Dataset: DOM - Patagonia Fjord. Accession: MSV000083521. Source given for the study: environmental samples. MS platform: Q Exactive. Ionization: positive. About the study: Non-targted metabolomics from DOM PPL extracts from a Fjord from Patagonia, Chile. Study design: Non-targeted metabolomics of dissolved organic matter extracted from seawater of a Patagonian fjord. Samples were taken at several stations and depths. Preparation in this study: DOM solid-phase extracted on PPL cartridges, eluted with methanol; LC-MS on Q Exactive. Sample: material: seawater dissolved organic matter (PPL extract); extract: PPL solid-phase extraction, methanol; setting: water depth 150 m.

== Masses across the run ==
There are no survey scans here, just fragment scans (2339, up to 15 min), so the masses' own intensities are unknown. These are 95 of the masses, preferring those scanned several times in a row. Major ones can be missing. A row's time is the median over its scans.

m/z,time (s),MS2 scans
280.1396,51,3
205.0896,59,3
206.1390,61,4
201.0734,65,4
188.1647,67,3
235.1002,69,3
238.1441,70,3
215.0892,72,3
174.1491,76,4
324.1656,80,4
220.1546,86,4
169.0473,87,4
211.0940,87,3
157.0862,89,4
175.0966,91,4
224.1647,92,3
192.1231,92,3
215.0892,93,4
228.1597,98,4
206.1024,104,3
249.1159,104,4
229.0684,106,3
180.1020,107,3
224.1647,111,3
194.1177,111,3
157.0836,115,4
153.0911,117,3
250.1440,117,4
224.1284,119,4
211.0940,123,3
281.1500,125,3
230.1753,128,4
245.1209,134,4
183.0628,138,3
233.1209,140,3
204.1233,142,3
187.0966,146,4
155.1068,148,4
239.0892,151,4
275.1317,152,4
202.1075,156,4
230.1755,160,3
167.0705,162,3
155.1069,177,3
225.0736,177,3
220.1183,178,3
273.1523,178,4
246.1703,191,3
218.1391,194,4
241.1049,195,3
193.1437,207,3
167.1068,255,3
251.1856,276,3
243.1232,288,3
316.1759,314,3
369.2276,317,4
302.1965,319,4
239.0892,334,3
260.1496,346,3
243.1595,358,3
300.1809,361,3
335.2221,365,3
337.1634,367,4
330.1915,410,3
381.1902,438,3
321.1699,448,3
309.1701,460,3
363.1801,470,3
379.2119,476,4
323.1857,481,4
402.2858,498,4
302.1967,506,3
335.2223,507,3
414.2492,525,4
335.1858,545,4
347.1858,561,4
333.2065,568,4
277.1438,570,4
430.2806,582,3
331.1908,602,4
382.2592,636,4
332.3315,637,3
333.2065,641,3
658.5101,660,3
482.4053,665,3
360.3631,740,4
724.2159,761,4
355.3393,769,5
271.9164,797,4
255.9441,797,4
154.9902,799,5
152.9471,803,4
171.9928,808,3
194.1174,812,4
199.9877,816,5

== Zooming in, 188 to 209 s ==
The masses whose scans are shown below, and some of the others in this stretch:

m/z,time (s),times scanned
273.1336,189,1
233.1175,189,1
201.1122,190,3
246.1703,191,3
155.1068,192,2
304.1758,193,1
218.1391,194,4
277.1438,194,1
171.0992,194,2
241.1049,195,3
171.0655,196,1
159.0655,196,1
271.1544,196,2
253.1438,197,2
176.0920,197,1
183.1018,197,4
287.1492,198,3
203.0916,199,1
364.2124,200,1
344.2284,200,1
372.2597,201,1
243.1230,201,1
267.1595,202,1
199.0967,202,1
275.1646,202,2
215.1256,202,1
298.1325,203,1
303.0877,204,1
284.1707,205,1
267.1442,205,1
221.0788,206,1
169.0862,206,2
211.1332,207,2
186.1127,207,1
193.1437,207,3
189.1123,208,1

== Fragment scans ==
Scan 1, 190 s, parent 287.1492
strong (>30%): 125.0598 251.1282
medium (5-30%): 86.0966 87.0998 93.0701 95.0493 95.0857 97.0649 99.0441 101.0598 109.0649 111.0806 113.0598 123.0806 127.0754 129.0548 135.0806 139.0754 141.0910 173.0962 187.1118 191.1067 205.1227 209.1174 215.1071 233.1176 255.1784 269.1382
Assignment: Precursor ion composition C14H23O6+; no structure assigned.
Peaks:
  93.0701: C7H9+
  95.0493: C6H7O+
  95.0857: C7H11+
  97.0649: C6H9O+
  99.0441: C5H7O2+
  101.0598: C5H9O2+
  109.0649: C7H9O+
  111.0806: C7H11O+
  113.0598: C6H9O2+
  127.0754: C7H11O2+
  129.0548: C6H9O3+
  139.0754: C8H11O2+
  141.0910: C8H13O2+
  173.0962: C12H13O+
  187.1118: C13H15O+
  191.1067: C12H15O2+
  205.1227: C13H17O2+
  209.1174: C12H17O3+
  215.1071: C14H15O2+
  233.1176: C14H17O3+
  251.1282: C14H19O4+
  269.1382: C14H21O5+

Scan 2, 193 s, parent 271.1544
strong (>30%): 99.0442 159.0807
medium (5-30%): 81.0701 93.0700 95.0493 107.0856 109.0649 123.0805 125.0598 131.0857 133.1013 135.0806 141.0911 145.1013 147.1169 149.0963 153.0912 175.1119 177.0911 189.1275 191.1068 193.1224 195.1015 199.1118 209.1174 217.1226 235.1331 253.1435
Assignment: Ion formula C14H23O5+; adduct and structure open.
Peaks:
  81.0701: C6H9+
  93.0700: C7H9+
  95.0493: C6H7O+
  99.0442: C5H7O2+
  107.0856: C8H11+
  109.0649: C7H9O+
  131.0857: C10H11+
  141.0911: C8H13O2+
  147.1169: C11H15+
  153.0912: C9H13O2+
  159.0807: C11H11O+
  175.1119: C12H15O+
  177.0911: C11H13O2+
  189.1275: C13H17O+
  191.1068: C12H15O2+
  193.1224: C12H17O2+
  195.1015: C11H15O3+
  199.1118: C14H15O+
  209.1174: C12H17O3+
  217.1226: C14H17O2+
  235.1331: C14H19O3+
  253.1435: C14H21O4+

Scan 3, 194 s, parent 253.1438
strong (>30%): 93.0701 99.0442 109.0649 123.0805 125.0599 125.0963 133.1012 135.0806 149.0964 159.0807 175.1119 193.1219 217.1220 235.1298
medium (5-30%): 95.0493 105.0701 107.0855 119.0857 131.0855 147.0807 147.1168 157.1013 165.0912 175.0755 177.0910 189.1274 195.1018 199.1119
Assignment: Ion formula C14H21O4+; adduct and structure open.
Peaks:
  93.0701: C7H9+
  95.0493: C6H7O+
  99.0442: C5H7O2+
  105.0701: C8H9+
  107.0855: C8H11+
  109.0649: C7H9O+
  119.0857: C9H11+
  125.0963: C8H13O+
  131.0855: C10H11+
  147.0807: C10H11O+
  147.1168: C11H15+
  157.1013: C12H13+
  159.0807: C11H11O+
  175.0755: C11H11O2+
  175.1119: C12H15O+
  177.0910: C11H13O2+
  189.1274: C13H17O+
  193.1219: C12H17O2+
  195.1018: C11H15O3+
  199.1119: C14H15O+
  217.1220: C14H17O2+

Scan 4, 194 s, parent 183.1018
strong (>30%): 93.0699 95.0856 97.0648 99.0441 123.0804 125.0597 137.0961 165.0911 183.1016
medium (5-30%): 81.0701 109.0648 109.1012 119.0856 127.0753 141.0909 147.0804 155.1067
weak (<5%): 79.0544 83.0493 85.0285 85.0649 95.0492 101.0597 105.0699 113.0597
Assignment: Ion formula C10H15O3+; adduct and structure open.
Peaks:
  81.0701: C6H9+
  93.0699: C7H9+
  95.0856: C7H11+
  97.0648: C6H9O+
  99.0441: C5H7O2+
  101.0597: C5H9O2+
  105.0699: C8H9+
  109.0648: C7H9O+
  109.1012: C8H13+
  119.0856: C9H11+
  127.0753: C7H11O2+
  137.0961: C9H13O+
  141.0909: C8H13O2+
  147.0804: C10H11O+
  155.1067: C9H15O2+
  183.1016: C10H15O3+ precursor

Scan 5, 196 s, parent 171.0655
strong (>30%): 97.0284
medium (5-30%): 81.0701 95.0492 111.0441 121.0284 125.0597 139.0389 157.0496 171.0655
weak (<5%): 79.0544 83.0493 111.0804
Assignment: Ion formula C8H11O4+; adduct and structure open.
Peaks:
  81.0701: C6H9+
  95.0492: C6H7O+
  97.0284: C5H5O2+
  111.0441: C6H7O2+
  121.0284: C7H5O2+
  139.0389: C7H7O3+
  157.0496: C7H9O4+
  171.0655: C8H11O4+ precursor

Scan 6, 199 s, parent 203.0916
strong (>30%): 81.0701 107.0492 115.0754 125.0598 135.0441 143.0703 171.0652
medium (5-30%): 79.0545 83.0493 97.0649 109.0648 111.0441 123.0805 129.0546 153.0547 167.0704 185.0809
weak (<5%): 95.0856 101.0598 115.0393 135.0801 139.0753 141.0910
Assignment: Ion formula C9H15O5+; adduct and structure open.
Peaks:
  79.0545: C6H7+
  81.0701: C6H9+
  83.0493: C5H7O+
  97.0649: C6H9O+
  107.0492: C7H7O+
  109.0648: C7H9O+
  111.0441: C6H7O2+
  115.0754: C6H11O2+
  129.0546: C6H9O3+
  135.0441: C8H7O2+
  141.0910: C8H13O2+
  143.0703: C7H11O3+
  153.0547: C8H9O3+
  167.0704: C9H11O3+
  171.0652: C8H11O4+
  185.0809: C9H13O4+

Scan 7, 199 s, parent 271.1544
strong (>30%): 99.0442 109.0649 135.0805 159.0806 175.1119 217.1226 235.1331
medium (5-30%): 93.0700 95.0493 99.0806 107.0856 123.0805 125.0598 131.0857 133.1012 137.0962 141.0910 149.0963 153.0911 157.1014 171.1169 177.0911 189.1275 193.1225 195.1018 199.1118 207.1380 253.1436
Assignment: Ion formula C14H23O5+; adduct and structure open.
Peaks:
  93.0700: C7H9+
  95.0493: C6H7O+
  99.0442: C5H7O2+
  99.0806: C6H11O+
  107.0856: C8H11+
  109.0649: C7H9O+
  131.0857: C10H11+
  137.0962: C9H13O+
  141.0910: C8H13O2+
  153.0911: C9H13O2+
  157.1014: C12H13+
  159.0806: C11H11O+
  171.1169: C13H15+
  175.1119: C12H15O+
  177.0911: C11H13O2+
  189.1275: C13H17O+
  193.1225: C12H17O2+
  195.1018: C11H15O3+
  199.1118: C14H15O+
  207.1380: C13H19O2+
  217.1226: C14H17O2+
  235.1331: C14H19O3+
  253.1436: C14H21O4+

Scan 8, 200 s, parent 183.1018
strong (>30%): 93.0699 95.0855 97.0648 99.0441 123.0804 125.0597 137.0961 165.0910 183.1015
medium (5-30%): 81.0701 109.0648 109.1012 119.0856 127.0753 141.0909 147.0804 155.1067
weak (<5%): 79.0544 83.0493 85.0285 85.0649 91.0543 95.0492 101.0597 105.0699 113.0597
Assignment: Ion formula C10H15O3+; adduct and structure open.
Peaks:
  81.0701: C6H9+
  93.0699: C7H9+
  95.0492: C6H7O+
  95.0855: C7H11+
  97.0648: C6H9O+
  99.0441: C5H7O2+
  101.0597: C5H9O2+
  105.0699: C8H9+
  109.0648: C7H9O+
  109.1012: C8H13+
  113.0597: C6H9O2+
  119.0856: C9H11+
  127.0753: C7H11O2+
  137.0961: C9H13O+
  141.0909: C8H13O2+
  147.0804: C10H11O+
  155.1067: C9H15O2+
  183.1015: C10H15O3+ precursor

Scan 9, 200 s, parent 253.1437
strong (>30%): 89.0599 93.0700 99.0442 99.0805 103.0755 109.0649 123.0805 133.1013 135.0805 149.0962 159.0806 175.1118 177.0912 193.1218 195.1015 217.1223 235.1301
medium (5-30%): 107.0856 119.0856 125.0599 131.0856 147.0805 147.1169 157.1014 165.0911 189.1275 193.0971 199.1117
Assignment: Ion formula C14H21O4+; adduct and structure open.
Peaks:
  93.0700: C7H9+
  99.0442: C5H7O2+
  99.0805: C6H11O+
  103.0755: C5H11O2+
  107.0856: C8H11+
  109.0649: C7H9O+
  119.0856: C9H11+
  131.0856: C10H11+
  147.0805: C10H11O+
  147.1169: C11H15+
  157.1014: C12H13+
  159.0806: C11H11O+
  175.1118: C12H15O+
  177.0912: C11H13O2+
  189.1275: C13H17O+
  193.1218: C12H17O2+
  195.1015: C11H15O3+
  199.1117: C14H15O+
  217.1223: C14H17O2+

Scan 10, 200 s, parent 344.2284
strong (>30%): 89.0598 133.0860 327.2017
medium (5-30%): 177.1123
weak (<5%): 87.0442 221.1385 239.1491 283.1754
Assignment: heptaethylene glycol, OCCOCCOCCOCCOCCOCCOCCO; C14H30O8, [M+NH4]+. No standard was run. Likely class: Organooxygen compounds.
Chance of each structure for C14H30O8 [M+NH4]+:
  heptaethylene glycol, OCCOCCOCCOCCOCCOCCOCCO (0.96)
  not listed (0.04)
Peaks:
  89.0598: C4H9O2+ from *CCOCCO
  177.1123: C8H17O4+ from *CCOCCOCCOCCO
  327.2017: C14H31O8+

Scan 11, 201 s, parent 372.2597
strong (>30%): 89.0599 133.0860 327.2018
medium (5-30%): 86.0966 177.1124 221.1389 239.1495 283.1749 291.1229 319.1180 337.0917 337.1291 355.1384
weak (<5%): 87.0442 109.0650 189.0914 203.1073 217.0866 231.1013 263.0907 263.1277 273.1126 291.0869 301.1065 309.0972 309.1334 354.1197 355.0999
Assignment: Ion formula C16H38NO8+; adduct and structure open. Likely class: Organooxygen compounds.
Peaks:
  89.0599: C4H9O2+
  177.1124: C8H17O4+
  239.1495: C10H23O6+
  283.1749: C12H27O7+
  327.2018: C14H31O8+

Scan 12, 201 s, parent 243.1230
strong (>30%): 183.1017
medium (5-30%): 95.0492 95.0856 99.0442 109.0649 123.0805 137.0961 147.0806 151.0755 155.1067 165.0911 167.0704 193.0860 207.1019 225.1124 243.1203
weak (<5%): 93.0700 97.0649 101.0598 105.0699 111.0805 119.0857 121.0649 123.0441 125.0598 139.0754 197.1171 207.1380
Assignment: Ion C12H19O5+, likely [M+H]+ of C12H18O5; structure open.
Peaks:
  95.0492: C6H7O+
  95.0856: C7H11+
  99.0442: C5H7O2+
  109.0649: C7H9O+
  119.0857: C9H11+
  123.0441: C7H7O2+
  137.0961: C9H13O+
  147.0806: C10H11O+
  151.0755: C9H11O2+
  155.1067: C9H15O2+
  167.0704: C9H11O3+
  183.1017: C10H15O3+
  193.0860: C11H13O3+
  197.1171: C11H17O3+
  207.1019: C12H15O3+
  225.1124: C12H17O4+
  243.1203: C12H19O5+ precursor

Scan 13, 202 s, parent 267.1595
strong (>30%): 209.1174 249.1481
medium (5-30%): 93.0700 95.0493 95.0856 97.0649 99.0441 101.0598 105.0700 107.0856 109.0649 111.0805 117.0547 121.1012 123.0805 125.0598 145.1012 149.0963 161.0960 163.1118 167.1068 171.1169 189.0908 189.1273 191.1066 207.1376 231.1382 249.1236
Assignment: Ion formula C15H23O4+; adduct and structure open.
Peaks:
  93.0700: C7H9+
  95.0493: C6H7O+
  95.0856: C7H11+
  97.0649: C6H9O+
  99.0441: C5H7O2+
  101.0598: C5H9O2+
  105.0700: C8H9+
  107.0856: C8H11+
  109.0649: C7H9O+
  111.0805: C7H11O+
  117.0547: C5H9O3+
  161.0960: C11H13O+
  163.1118: C11H15O+
  167.1068: C10H15O2+
  171.1169: C13H15+
  189.0908: C12H13O2+
  189.1273: C13H17O+
  191.1066: C12H15O2+
  207.1376: C13H19O2+
  209.1174: C12H17O3+
  231.1382: C15H19O2+
  249.1481: C15H21O3+

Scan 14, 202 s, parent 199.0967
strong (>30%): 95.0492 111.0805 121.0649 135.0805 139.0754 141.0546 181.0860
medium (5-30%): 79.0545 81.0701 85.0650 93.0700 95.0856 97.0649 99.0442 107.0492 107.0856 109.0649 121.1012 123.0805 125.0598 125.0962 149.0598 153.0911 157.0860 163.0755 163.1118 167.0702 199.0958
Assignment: Ion C10H15O4+, likely [M+H]+ of C10H14O4; structure open.
Peaks:
  79.0545: C6H7+
  81.0701: C6H9+
  85.0650: C5H9O+
  93.0700: C7H9+
  95.0492: C6H7O+
  95.0856: C7H11+
  97.0649: C6H9O+
  99.0442: C5H7O2+
  107.0492: C7H7O+
  107.0856: C8H11+
  109.0649: C7H9O+
  111.0805: C7H11O+
  125.0962: C8H13O+
  139.0754: C8H11O2+
  141.0546: C7H9O3+
  149.0598: C9H9O2+
  153.0911: C9H13O2+
  157.0860: C8H13O3+
  163.0755: C10H11O2+
  167.0702: C9H11O3+
  181.0860: C10H13O3+
  199.0958: C10H15O4+ precursor

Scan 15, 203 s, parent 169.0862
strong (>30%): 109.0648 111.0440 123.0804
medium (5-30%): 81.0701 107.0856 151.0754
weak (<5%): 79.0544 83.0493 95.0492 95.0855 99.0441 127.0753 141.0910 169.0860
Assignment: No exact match. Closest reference: 3-hydroxy-4,6-nonadienoic acid, CCC=CC=CC(O)CC(=O)O ([M+H-H2O]+ 153.0910), shifted by +15.9949 (+O). Ion formula C9H13O3+. The link is tentative.
Peaks:
  79.0544: C6H7+
  81.0701: C6H9+
  83.0493: C5H7O+
  95.0492: C6H7O+
  99.0441: C5H7O2+
  107.0856: C8H11+
  109.0648: C7H9O+
  111.0440: C6H7O2+
  127.0753: C7H11O2+
  151.0754: C9H11O2+
  169.0860: C9H13O3+ precursor

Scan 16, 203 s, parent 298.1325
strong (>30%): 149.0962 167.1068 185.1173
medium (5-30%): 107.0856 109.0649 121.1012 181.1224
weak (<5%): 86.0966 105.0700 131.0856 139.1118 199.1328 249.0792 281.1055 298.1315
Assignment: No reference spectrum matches. Tentative formulas, best first: C11H24NO6S+ 0.30. Low-mass fragments fit 167.1068 C10H15O2+, 109.0649 C7H9O+, 107.0856 C8H11+.

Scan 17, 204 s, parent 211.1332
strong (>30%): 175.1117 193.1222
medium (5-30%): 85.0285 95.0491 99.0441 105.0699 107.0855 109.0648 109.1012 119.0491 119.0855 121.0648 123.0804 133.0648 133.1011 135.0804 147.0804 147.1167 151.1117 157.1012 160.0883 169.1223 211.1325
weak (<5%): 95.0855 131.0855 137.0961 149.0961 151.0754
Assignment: Ion C12H19O3+, likely [M+H]+ of C12H18O3; structure open.
Peaks:
  85.0285: C4H5O2+
  95.0491: C6H7O+
  99.0441: C5H7O2+
  105.0699: C8H9+
  107.0855: C8H11+
  109.0648: C7H9O+
  109.1012: C8H13+
  119.0855: C9H11+
  131.0855: C10H11+
  133.0648: C9H9O+
  137.0961: C9H13O+
  147.0804: C10H11O+
  147.1167: C11H15+
  151.0754: C9H11O2+
  151.1117: C10H15O+
  157.1012: C12H13+
  169.1223: C10H17O2+
  175.1117: C12H15O+
  193.1222: C12H17O2+
  211.1325: C12H19O3+ precursor

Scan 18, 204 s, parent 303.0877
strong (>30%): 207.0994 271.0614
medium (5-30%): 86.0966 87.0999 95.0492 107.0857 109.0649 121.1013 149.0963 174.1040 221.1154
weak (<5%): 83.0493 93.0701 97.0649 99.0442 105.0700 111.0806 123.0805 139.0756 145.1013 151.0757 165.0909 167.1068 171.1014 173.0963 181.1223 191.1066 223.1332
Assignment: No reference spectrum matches. No confident formula. Precursor loses CH4O to 271.0614. Low-mass fragments fit 109.0649 C7H9O+, 107.0857 C8H11+, 95.0492 C6H7O+, 86.0966 C5H12N+.

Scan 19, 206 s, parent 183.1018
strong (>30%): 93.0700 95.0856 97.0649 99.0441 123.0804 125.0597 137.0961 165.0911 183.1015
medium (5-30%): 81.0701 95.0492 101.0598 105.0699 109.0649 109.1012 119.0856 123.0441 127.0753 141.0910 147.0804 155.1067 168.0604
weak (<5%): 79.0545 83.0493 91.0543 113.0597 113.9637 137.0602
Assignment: Ion formula C10H15O3+; adduct and structure open.
Peaks:
  79.0545: C6H7+
  81.0701: C6H9+
  83.0493: C5H7O+
  93.0700: C7H9+
  95.0492: C6H7O+
  95.0856: C7H11+
  97.0649: C6H9O+
  99.0441: C5H7O2+
  101.0598: C5H9O2+
  105.0699: C8H9+
  109.0649: C7H9O+
  109.1012: C8H13+
  119.0856: C9H11+
  123.0441: C7H7O2+
  127.0753: C7H11O2+
  137.0961: C9H13O+
  141.0910: C8H13O2+
  147.0804: C10H11O+
  155.1067: C9H15O2+
  183.1015: C10H15O3+ precursor

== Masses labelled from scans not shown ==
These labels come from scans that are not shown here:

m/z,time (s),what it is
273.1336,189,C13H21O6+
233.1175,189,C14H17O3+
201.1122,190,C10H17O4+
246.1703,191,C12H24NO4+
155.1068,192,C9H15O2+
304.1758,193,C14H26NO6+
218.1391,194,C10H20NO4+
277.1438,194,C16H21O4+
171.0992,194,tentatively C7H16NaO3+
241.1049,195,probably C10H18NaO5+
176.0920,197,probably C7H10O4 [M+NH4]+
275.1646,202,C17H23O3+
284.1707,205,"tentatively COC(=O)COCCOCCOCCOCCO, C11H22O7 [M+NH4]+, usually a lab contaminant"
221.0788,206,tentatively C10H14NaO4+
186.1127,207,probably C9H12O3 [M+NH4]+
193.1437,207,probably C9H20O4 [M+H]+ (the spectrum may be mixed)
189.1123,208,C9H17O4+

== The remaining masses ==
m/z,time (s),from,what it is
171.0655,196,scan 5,C8H11O4+
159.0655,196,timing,probably [M+H]+ of the molecule that gives 176.0920 (C7H10O4)
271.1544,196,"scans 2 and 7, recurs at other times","C14H23O5+ (perhaps background, or a peak's tail)"
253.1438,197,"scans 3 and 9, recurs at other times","C14H21O4+ (perhaps background, or a peak's tail)"
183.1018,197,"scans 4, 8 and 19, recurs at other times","C10H15O3+ (perhaps background, or a peak's tail)"
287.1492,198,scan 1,C14H23O6+
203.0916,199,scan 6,C9H15O5+
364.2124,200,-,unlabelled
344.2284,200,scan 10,"heptaethylene glycol, C14H30O8 [M+NH4]+, usually a lab contaminant"
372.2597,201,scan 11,C16H38NO8+
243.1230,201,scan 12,probably C12H18O5 [M+H]+
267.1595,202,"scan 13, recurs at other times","C15H23O4+ (perhaps background, or a peak's tail)"
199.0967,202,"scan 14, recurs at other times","probably C10H14O4 [M+H]+ (perhaps background, or a peak's tail)"
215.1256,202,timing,probably [M+Na]+ of the molecule that gives 193.1437 (C9H20O4)
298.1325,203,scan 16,unlabelled
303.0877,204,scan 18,unlabelled
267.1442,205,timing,"probably [M+H]+ of the molecule that gives 284.1707 (tentatively COC(=O)COCCOCCOCCOCCO), usually a lab contaminant"
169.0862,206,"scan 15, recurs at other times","C9H13O3+ (perhaps background, or a peak's tail)"
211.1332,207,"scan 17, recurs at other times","probably C12H18O3 [M+H]+ (perhaps background, or a peak's tail)"

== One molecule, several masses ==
- At 197 s, 2 masses probably come from one molecule, C7H10O4: 176.0920 [M+NH4]+ and 159.0655 [M+H]+.
- At 205 s, 2 masses probably come from one molecule, tentatively COC(=O)COCCOCCOCCOCCO (C11H22O7), usually a lab contaminant: 284.1707 [M+NH4]+ and 267.1442 [M+H]+.
- At 207 s, 2 masses probably come from one molecule, C9H20O4: 193.1437 [M+H]+ and 215.1256 [M+Na]+.